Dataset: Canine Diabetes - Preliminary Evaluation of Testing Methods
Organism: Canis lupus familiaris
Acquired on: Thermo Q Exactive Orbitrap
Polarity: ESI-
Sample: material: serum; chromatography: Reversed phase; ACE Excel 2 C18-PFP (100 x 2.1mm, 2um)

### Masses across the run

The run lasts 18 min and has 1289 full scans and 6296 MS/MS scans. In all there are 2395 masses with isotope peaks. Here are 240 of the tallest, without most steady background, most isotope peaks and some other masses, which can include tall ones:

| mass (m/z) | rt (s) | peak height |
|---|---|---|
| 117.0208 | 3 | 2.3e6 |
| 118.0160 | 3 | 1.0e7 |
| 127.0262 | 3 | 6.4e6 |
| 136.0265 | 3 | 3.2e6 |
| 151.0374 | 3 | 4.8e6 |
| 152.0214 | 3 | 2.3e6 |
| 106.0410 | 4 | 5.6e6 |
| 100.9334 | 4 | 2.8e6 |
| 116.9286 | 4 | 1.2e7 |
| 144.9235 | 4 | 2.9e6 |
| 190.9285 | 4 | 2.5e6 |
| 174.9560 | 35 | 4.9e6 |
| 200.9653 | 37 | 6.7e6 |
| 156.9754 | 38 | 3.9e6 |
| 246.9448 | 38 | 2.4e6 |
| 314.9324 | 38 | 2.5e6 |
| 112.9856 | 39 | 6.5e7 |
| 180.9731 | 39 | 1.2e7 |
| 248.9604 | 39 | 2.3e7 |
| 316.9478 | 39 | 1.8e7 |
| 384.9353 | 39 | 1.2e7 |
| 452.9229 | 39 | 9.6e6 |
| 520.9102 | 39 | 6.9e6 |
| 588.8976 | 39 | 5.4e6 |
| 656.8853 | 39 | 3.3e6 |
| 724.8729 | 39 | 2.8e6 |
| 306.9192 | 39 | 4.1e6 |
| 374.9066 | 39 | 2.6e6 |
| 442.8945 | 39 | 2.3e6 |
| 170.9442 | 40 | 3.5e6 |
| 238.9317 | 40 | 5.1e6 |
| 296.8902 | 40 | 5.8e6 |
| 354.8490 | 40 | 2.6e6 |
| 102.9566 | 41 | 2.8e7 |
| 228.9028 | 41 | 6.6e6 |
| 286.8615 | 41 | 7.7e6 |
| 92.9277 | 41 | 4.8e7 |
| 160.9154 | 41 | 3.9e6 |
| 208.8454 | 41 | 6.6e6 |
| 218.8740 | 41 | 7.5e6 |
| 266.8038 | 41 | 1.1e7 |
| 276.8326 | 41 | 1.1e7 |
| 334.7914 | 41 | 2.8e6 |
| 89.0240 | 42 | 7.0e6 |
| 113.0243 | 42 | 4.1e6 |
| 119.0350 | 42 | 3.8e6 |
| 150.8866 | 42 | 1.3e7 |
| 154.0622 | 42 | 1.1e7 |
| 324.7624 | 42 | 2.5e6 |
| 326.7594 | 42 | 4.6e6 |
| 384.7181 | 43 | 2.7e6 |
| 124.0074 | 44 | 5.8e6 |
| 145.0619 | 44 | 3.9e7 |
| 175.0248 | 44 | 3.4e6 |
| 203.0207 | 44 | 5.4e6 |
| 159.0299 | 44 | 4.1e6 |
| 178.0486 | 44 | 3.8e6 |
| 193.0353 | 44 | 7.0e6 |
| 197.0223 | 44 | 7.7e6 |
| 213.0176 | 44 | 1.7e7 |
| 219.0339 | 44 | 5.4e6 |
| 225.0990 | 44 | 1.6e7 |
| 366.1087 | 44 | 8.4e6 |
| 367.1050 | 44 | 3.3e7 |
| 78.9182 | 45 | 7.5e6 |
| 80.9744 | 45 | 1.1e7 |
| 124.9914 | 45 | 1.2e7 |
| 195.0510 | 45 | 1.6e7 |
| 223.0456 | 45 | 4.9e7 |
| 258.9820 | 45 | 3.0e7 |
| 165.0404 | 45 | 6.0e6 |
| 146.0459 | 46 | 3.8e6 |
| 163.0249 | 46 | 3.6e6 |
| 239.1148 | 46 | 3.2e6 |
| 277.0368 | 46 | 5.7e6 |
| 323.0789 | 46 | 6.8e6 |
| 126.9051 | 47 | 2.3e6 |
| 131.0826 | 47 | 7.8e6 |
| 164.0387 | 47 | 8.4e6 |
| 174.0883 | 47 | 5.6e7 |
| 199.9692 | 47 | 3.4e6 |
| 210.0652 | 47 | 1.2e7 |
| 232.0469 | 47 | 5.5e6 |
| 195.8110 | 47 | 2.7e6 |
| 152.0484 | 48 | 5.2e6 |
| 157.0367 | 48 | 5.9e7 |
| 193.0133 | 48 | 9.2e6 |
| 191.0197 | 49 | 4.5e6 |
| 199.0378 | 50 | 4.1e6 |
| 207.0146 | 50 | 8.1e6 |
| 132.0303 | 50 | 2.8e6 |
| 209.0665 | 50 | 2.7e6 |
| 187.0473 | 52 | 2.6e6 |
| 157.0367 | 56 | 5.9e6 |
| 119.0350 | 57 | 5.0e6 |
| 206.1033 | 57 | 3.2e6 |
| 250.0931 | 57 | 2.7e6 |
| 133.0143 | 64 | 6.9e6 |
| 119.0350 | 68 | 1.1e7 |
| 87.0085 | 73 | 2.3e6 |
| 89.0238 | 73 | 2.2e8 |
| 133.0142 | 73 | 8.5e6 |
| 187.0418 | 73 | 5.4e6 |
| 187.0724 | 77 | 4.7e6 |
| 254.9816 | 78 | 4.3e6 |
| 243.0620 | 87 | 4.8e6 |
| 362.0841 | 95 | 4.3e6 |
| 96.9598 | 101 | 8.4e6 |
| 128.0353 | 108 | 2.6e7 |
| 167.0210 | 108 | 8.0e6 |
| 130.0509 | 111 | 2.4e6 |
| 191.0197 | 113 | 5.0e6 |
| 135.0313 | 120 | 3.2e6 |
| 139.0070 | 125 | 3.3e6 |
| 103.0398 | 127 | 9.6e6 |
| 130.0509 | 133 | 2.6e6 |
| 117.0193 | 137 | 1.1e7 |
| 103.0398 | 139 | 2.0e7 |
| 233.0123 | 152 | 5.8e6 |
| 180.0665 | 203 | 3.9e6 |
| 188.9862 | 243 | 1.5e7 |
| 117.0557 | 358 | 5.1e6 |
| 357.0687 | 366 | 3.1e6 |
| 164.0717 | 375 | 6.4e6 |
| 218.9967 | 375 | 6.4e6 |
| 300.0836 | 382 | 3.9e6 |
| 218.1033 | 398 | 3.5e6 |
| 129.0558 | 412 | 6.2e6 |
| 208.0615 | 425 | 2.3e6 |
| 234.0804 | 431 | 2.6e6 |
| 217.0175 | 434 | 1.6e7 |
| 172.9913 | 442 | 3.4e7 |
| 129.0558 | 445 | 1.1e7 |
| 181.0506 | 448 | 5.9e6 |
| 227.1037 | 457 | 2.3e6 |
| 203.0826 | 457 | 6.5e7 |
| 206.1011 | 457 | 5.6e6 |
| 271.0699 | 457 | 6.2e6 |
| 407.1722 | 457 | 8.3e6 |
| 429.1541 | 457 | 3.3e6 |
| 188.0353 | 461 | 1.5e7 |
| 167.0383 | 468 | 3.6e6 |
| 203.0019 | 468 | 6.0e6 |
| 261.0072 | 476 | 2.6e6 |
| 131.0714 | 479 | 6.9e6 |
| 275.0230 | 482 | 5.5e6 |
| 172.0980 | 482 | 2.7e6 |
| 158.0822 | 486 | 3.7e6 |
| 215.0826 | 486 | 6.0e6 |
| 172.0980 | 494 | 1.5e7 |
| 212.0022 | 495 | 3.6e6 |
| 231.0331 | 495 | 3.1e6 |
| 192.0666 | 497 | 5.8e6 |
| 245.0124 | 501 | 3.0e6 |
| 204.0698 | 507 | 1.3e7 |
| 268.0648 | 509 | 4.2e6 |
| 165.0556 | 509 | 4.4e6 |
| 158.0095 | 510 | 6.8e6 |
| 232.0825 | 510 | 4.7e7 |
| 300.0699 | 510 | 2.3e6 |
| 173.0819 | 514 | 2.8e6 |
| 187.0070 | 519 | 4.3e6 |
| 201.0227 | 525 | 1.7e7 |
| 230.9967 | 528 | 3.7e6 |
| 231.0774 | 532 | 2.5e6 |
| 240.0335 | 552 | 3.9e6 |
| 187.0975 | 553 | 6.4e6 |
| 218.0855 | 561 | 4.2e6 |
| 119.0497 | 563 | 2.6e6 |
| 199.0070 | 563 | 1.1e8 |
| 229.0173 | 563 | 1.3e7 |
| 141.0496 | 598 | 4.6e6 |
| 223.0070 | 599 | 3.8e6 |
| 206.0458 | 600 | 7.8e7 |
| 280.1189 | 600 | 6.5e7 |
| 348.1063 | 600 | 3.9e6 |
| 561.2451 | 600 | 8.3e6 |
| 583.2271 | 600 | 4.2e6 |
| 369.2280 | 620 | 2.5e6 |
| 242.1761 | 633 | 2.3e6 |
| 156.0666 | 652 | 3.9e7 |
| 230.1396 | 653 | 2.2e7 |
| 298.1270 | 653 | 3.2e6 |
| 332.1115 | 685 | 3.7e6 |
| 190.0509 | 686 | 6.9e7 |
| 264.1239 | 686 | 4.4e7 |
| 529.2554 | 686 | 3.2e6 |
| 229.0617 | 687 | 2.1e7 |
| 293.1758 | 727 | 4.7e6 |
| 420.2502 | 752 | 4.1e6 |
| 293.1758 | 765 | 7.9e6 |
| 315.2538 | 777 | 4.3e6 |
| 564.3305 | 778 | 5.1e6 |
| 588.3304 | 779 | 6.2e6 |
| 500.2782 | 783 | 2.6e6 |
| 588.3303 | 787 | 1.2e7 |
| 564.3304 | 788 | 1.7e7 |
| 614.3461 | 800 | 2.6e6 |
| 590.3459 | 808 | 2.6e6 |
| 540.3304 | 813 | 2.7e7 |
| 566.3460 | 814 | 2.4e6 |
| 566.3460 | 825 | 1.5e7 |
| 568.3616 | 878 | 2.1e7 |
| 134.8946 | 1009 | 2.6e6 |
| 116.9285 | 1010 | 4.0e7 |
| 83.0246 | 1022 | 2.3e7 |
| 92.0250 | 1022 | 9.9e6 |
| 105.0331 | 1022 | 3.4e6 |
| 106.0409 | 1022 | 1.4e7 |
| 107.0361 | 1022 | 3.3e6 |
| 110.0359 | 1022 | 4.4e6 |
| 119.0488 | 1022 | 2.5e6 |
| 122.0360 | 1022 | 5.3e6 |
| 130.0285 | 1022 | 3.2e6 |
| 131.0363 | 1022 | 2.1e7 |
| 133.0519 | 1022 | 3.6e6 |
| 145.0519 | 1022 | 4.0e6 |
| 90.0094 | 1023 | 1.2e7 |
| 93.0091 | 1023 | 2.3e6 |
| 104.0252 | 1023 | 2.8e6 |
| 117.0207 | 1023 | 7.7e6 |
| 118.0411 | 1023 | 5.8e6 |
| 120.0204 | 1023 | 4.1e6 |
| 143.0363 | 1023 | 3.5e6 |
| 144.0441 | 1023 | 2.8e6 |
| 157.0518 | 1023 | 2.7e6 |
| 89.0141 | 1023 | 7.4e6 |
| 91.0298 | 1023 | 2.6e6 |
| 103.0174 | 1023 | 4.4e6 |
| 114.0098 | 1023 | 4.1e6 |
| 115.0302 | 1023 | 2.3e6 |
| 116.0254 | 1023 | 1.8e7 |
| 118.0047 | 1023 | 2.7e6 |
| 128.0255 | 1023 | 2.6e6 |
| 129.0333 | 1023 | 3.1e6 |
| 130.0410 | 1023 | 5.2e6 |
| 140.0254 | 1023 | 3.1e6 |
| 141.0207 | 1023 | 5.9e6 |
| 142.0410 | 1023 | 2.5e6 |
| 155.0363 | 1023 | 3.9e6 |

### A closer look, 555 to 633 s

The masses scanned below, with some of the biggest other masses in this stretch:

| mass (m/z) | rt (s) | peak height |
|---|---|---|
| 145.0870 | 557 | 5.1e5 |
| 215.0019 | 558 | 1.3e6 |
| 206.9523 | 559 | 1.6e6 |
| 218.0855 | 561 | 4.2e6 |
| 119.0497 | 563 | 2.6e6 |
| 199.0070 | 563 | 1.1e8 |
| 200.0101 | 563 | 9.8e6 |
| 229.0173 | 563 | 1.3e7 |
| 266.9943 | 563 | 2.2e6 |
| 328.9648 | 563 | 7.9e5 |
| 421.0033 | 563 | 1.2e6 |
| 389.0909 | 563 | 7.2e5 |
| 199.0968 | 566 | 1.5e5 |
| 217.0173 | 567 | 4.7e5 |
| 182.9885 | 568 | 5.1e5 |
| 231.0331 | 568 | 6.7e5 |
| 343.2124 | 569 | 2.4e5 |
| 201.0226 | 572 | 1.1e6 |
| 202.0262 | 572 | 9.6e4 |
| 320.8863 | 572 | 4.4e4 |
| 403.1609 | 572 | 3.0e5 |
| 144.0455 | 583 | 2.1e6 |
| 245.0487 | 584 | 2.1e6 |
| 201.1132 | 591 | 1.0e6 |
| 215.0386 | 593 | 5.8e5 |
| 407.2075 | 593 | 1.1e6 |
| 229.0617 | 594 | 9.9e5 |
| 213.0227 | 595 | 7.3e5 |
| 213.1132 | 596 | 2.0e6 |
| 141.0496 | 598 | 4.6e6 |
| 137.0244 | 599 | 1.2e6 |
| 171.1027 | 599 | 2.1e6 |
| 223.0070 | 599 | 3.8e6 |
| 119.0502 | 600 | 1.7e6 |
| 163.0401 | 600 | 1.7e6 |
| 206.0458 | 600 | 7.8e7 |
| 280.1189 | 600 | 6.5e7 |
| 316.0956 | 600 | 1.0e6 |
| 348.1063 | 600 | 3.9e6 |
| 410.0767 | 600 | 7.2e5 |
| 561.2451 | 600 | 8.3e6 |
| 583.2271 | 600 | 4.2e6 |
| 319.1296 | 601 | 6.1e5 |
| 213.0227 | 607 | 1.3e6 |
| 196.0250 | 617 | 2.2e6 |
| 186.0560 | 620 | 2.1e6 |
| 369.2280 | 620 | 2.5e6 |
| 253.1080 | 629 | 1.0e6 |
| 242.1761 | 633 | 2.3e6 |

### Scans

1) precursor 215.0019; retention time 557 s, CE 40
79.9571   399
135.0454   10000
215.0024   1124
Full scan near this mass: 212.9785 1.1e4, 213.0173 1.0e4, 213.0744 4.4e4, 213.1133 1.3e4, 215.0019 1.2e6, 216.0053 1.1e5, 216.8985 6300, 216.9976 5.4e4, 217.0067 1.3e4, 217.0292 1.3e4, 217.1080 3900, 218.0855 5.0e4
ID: C8H7O5S-; most likely C8H8O5S as [M-H]-. No structure assigned. Estimated probability 0.99.
Chance of each structure for C8H8O5S [M-H]-: 21% (5-ethenyl-2-hydroxyphenyl)oxidanesulfonic acid, C=Cc1ccc(O)c(OS(=O)(=O)O)c1; 5% (4-ethenyl-2-hydroxyphenyl) hydrogen sulfate, C=Cc1ccc(OS(=O)(=O)O)c(O)c1 (in silico); 74% not listed
Assigned peaks: m/z 215.0024 C8H7O5S- precursor; m/z 135.0454 C8H7O2- (loss of SO3)

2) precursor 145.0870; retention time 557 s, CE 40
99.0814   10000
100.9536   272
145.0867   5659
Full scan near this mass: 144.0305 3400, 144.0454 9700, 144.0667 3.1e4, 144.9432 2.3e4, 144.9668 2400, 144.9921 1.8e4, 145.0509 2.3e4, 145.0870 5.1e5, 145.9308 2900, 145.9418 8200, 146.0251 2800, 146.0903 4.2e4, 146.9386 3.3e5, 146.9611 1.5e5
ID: Composition C7H13O3-; not identified further. Estimated probability 0.99.
Assigned peaks: m/z 145.0867 C7H13O3- precursor; m/z 99.0814 C6H11O- (loss of CH2O2)

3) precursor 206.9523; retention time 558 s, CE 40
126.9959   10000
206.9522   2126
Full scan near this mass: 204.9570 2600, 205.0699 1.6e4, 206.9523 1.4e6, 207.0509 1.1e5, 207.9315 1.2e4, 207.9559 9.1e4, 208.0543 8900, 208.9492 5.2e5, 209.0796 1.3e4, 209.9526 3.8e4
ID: C6H4ClO4S-; most likely C6H5ClO4S as [M-H]-. No structure assigned. Estimated probability 0.92.
Assigned peaks: m/z 206.9522 C6H4ClO4S- precursor; m/z 126.9959 C6H4ClO- (loss of SO3)

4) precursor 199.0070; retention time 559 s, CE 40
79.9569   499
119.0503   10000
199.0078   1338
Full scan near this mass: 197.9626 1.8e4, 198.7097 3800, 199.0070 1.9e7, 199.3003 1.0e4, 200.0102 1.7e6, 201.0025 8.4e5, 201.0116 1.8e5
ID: C8H7O4S-; most likely C8H8O4S as [M-H]-. No structure assigned. Estimated probability 1.00. Class: Organic sulfuric acids and derivatives.
Chance of each structure for C8H8O4S [M-H]-: 19% (3-ethenylphenyl)oxidanesulfonic acid, C=Cc1cccc(OS(=O)(=O)O)c1; 9% 4-vinylphenol sulfate, C=Cc1ccc(OS(=O)(=O)O)cc1; 4% 2-phenylethenyl hydrogen sulfate, O=S(=O)(O)OC=Cc1ccccc1; 68% not listed
Assigned peaks: m/z 199.0078 C8H7O4S- precursor; m/z 119.0503 C8H7O- (loss of SO3)

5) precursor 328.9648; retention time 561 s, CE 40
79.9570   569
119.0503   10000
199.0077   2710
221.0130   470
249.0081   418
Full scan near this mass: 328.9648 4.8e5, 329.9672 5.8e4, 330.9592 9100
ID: Formula C8H10O10S2 ([M-H]-), rings plus double bonds: 4. No structure assigned.
Assigned peaks: m/z 249.0081 C8H9O7S- (loss of SO3); m/z 221.0130 C7H9O6S-; m/z 119.0503 C8H7O-

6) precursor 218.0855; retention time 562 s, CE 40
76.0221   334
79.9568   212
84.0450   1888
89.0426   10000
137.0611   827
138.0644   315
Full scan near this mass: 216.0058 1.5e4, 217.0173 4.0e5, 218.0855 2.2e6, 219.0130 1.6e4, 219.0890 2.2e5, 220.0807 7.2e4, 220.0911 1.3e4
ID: C9H16NO3S-; most likely C9H17NO3S as [M-H]-. No structure assigned. Estimated probability 1.00.
Assigned peaks: m/z 137.0611 C8H9O2-; m/z 89.0426 C4H9S-; m/z 84.0450 C4H6NO-

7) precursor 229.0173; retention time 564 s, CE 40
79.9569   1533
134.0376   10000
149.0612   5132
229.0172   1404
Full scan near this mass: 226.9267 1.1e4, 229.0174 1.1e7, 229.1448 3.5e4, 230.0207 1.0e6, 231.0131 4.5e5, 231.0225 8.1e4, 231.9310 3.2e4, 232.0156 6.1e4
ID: Composition C9H9O5S-; not identified further. Estimated probability 1.00.
Assigned peaks: m/z 229.0172 C9H9O5S- precursor; m/z 149.0612 C9H9O2- (loss of SO3); m/z 134.0376 C8H6O2-•

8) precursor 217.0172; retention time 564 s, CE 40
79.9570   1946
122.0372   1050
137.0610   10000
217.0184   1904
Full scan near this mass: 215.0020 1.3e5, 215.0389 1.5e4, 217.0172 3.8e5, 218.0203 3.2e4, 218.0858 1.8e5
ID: C8H9O5S-; most likely C8H10O5S as [M-H]-. No structure assigned. Estimated probability 0.87.
Chance of each structure for C8H10O5S [M-H]-: 33% 2-methoxy-4-methylphenol sulfate, COc1cc(C)ccc1OS(=O)(=O)O; 67% not listed
Assigned peaks: m/z 217.0184 C8H9O5S- precursor; m/z 137.0610 C8H9O2- (loss of SO3); m/z 122.0372 C7H6O2-•

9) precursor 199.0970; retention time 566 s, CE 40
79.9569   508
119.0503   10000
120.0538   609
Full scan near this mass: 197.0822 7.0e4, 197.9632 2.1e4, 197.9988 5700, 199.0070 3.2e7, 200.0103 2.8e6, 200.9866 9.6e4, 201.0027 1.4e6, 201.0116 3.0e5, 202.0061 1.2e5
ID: Composition C10H15O4-; not identified further. Estimated probability 0.97.
Assigned peaks: m/z 119.0503 C8H7O-

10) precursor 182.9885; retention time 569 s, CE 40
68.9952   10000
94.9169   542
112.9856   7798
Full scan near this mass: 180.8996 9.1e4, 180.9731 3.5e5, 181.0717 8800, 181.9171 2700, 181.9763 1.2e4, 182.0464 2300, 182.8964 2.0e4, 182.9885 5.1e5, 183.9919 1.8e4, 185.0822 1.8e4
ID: Composition C3HF6O2-; not identified further. Estimated probability 0.99.
Assigned peaks: m/z 112.9856 C2F3O2- (loss of CHF3); m/z 68.9952 CF3-

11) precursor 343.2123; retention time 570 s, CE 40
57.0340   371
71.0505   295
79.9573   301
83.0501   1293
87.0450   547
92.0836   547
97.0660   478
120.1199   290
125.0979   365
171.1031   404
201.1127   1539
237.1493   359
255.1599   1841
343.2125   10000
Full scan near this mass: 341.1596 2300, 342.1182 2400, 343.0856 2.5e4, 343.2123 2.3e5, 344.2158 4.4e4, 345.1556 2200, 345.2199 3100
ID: Composition C18H31O6-; not identified further. Estimated probability 1.00.
Assigned peaks: m/z 343.2125 C18H31O6- precursor; m/z 255.1599 C14H23O4- (loss of C4H8O2); m/z 237.1493 C14H21O3-; m/z 201.1127 C10H17O4-; m/z 171.1031 C9H15O3-; m/z 125.0979 C8H13O-; m/z 97.0660 C6H9O-; m/z 87.0450 C4H7O2-; m/z 83.0501 C5H7O-; m/z 71.0505 C4H7O-; m/z 57.0340 C3H5O-

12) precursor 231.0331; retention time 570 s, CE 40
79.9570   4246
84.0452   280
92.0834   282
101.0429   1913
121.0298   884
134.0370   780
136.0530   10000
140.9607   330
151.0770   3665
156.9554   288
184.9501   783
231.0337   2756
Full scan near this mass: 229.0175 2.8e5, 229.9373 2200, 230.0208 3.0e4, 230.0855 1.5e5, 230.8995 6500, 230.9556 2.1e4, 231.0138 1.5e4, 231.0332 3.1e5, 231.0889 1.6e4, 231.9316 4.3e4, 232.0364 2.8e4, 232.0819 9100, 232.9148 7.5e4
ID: Likely (4-ethyl-2-methoxyphenyl)oxidanesulfonic acid, CCc1ccc(OS(=O)(=O)O)c(OC)c1 (C9H12O5S, [M-H]-). Estimated probability 0.71.
Chance of each structure for C9H12O5S [M-H]-: 71% (4-ethyl-2-methoxyphenyl)oxidanesulfonic acid, CCc1ccc(OS(=O)(=O)O)c(OC)c1; 29% not listed
Assigned peaks: m/z 231.0337 C9H11O5S- precursor; m/z 151.0770 C9H11O2- (loss of SO3); m/z 136.0530 C8H8O2-•; m/z 121.0298 C7H5O2-; m/z 101.0429 C5H9S-

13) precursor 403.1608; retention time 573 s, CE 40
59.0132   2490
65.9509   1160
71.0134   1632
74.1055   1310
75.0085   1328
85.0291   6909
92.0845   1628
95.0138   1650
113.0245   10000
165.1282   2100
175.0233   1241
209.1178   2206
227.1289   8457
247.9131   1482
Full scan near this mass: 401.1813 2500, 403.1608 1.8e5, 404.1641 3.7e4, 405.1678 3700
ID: C18H27O10-; most likely C18H28O10 as [M-H]-. No structure assigned. Estimated probability 0.93.
Assigned peaks: m/z 227.1289 C12H19O4-; m/z 209.1178 C12H17O3-; m/z 165.1282 C11H17O-; m/z 113.0245 C5H5O3-; m/z 95.0138 C5H3O2-; m/z 85.0291 C4H5O2-; m/z 75.0085 C2H3O3-; m/z 71.0134 C3H3O2-; m/z 59.0132 C2H3O2-

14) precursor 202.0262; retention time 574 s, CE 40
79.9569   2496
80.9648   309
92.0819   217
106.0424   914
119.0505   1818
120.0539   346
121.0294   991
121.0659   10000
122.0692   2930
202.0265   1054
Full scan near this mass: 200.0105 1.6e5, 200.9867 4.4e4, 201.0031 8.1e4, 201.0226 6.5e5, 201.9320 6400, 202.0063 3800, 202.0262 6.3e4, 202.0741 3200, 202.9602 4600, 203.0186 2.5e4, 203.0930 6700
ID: Composition C8H9O4S-; not identified further. The selected precursor is its M+1 isotope peak. Estimated probability 0.96.

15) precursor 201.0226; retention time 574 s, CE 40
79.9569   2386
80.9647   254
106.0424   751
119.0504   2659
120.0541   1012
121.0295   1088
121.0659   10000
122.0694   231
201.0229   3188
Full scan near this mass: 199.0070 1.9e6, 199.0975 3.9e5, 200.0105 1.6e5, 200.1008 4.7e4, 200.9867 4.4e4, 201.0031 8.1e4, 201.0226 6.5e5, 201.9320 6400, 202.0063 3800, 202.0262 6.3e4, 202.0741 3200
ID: C8H9O4S-; most likely C8H10O4S as [M-H]-. No structure assigned. Estimated probability 0.98.
Chance of each structure for C8H10O4S [M-H]-: 16% 4-ethylphenyl hydrogen sulfate, CCc1ccc(OS(=O)(=O)O)cc1; 8% 3-ethylphenyl sulfate, CCc1cccc(OS(=O)(=O)O)c1; 4% (3,4-dimethylphenyl) hydrogen sulfate, Cc1ccc(OS(=O)(=O)O)cc1C (in silico); 72% not listed
Assigned peaks: m/z 201.0229 C8H9O4S- precursor; m/z 121.0659 C8H9O- (loss of SO3); m/z 121.0295 C7H5O2- (loss of CH4O2S); m/z 119.0504 C8H7O- (loss of H2O3S)

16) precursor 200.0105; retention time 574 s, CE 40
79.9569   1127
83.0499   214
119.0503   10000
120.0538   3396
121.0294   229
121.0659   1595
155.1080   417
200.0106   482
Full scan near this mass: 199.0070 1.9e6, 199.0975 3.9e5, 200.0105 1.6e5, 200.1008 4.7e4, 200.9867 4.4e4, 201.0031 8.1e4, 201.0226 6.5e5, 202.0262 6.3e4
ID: C8H7O4S-; most likely C8H8O4S as [M-H]-. No structure assigned. The selected precursor is its M+1 isotope peak. Estimated probability 0.87.

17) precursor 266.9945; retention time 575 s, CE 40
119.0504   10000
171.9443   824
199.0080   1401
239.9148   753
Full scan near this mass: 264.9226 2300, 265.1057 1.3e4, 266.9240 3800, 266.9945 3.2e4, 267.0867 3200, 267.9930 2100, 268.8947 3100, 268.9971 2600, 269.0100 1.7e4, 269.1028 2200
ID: This mass peaks at the same time as that of scan 4, and the two masses fit one molecule, C8H8O4S, as [M-H]- there and [M-H+HCOONa]- here. From this scan alone: [M+Na-2H]- of C9H10O6S; best candidate, uncertain: ethyl 4-hydroxybenzoate sulfate, CCOC(=O)c1ccc(OS(=O)(=O)O)cc1. Another ion of the same compound would help confirm this. Estimated probability 0.69.
Assigned peaks: m/z 199.0080 C8H7O4S- (loss of CHNaO2); m/z 119.0504 C8H7O-

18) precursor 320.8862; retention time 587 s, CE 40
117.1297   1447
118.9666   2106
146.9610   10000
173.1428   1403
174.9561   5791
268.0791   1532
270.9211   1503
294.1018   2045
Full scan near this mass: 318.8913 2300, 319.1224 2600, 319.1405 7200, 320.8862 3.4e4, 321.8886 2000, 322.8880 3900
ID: Likely inorganic or metal-containing ion. Estimated probability 0.80.

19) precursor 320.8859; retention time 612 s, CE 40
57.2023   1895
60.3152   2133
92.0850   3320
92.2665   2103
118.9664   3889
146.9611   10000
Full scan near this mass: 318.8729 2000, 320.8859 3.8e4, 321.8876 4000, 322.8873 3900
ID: Likely inorganic or metal-containing ion. A better scan would help confirm this. Estimated probability 0.78.

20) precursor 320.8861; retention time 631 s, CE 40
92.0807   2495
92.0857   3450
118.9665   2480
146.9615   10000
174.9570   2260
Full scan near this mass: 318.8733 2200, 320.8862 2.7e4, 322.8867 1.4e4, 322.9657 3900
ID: Likely inorganic or metal-containing ion. A better scan would help confirm this. Estimated probability 0.78.

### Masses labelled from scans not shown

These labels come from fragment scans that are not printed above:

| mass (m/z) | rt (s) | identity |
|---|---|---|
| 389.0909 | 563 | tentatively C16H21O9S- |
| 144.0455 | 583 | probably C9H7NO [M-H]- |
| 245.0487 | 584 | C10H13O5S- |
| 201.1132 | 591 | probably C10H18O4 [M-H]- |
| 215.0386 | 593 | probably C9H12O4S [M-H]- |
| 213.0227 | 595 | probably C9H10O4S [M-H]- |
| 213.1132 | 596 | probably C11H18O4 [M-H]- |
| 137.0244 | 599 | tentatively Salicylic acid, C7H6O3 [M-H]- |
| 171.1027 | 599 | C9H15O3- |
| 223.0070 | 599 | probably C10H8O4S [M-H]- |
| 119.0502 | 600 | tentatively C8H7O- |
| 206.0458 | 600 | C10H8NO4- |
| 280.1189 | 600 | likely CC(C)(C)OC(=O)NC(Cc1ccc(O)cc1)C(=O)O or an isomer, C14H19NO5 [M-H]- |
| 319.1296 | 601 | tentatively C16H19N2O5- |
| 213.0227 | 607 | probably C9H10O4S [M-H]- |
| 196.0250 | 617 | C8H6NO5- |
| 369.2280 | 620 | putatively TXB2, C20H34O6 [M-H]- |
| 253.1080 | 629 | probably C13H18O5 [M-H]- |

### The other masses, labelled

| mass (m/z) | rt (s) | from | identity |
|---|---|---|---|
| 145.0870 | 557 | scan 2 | C7H13O3- |
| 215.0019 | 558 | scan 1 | probably C8H8O5S [M-H]- |
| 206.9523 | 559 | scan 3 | probably C6H5ClO4S [M-H]- |
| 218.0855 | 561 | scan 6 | probably C9H17NO3S [M-H]- |
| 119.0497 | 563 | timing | probably an in-source fragment of the molecule that gives 266.9943 (tentatively ethyl 4-hydroxybenzoate sulfate) |
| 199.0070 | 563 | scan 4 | probably C8H8O4S [M-H]- |
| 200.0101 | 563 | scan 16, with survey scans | probably an isotope peak of 199.0070 |
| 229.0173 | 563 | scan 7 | C9H9O5S- |
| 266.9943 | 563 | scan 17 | tentatively ethyl 4-hydroxybenzoate sulfate, C9H10O6S [M+Na-2H]- |
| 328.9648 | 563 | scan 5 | probably C8H10O10S2 [M-H]- |
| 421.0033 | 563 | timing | probably [2M+Na-2H]- of the molecule that gives 199.0070 (C8H8O4S) |
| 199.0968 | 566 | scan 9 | C10H15O4- |
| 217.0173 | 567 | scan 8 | probably C8H10O5S [M-H]- |
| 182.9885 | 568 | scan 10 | C3HF6O2- |
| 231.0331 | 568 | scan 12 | likely (4-ethyl-2-methoxyphenyl)oxidanesulfonic acid, C9H12O5S [M-H]- |
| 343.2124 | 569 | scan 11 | C18H31O6- |
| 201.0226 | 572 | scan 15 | probably C8H10O4S [M-H]- |
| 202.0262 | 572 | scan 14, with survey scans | probably an isotope peak of 201.0226 |
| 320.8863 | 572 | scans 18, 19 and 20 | probably an inorganic or metal-containing ion |
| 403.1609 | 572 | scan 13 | probably C18H28O10 [M-H]- |
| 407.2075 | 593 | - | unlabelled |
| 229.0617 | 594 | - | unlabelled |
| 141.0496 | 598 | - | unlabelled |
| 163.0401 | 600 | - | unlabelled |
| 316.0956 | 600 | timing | probably [M+Cl]- of the molecule that gives 280.1189 (likely CC(C)(C)OC(=O)NC(Cc1ccc(O)cc1)C(=O)O or an isomer) |
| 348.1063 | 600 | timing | probably [M-H+HCOONa]- of the molecule that gives 280.1189 (likely CC(C)(C)OC(=O)NC(Cc1ccc(O)cc1)C(=O)O or an isomer) |
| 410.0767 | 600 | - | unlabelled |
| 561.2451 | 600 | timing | probably [2M-H]- of the molecule that gives 280.1189 (likely CC(C)(C)OC(=O)NC(Cc1ccc(O)cc1)C(=O)O or an isomer) |
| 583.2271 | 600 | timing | probably [2M+Na-2H]- of the molecule that gives 280.1189 (likely CC(C)(C)OC(=O)NC(Cc1ccc(O)cc1)C(=O)O or an isomer) |
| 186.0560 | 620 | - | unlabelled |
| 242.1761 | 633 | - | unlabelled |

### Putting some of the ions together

- At 563 s, 2 masses probably come from one molecule, tentatively ethyl 4-hydroxybenzoate sulfate (C9H10O6S): 266.9943 [M+Na-2H]- and 119.0497 fragment.
- At 563 s, 2 masses probably come from one molecule, C8H8O4S: 199.0070 [M-H]- and 421.0033 [2M+Na-2H]-.
- At 600 s, 5 masses probably come from one molecule, likely CC(C)(C)OC(=O)NC(Cc1ccc(O)cc1)C(=O)O or an isomer (C14H19NO5): 280.1189 [M-H]-, 316.0956 [M+Cl]-, 348.1063 [M-H+HCOONa]-, 561.2451 [2M-H]- and 583.2271 [2M+Na-2H]-.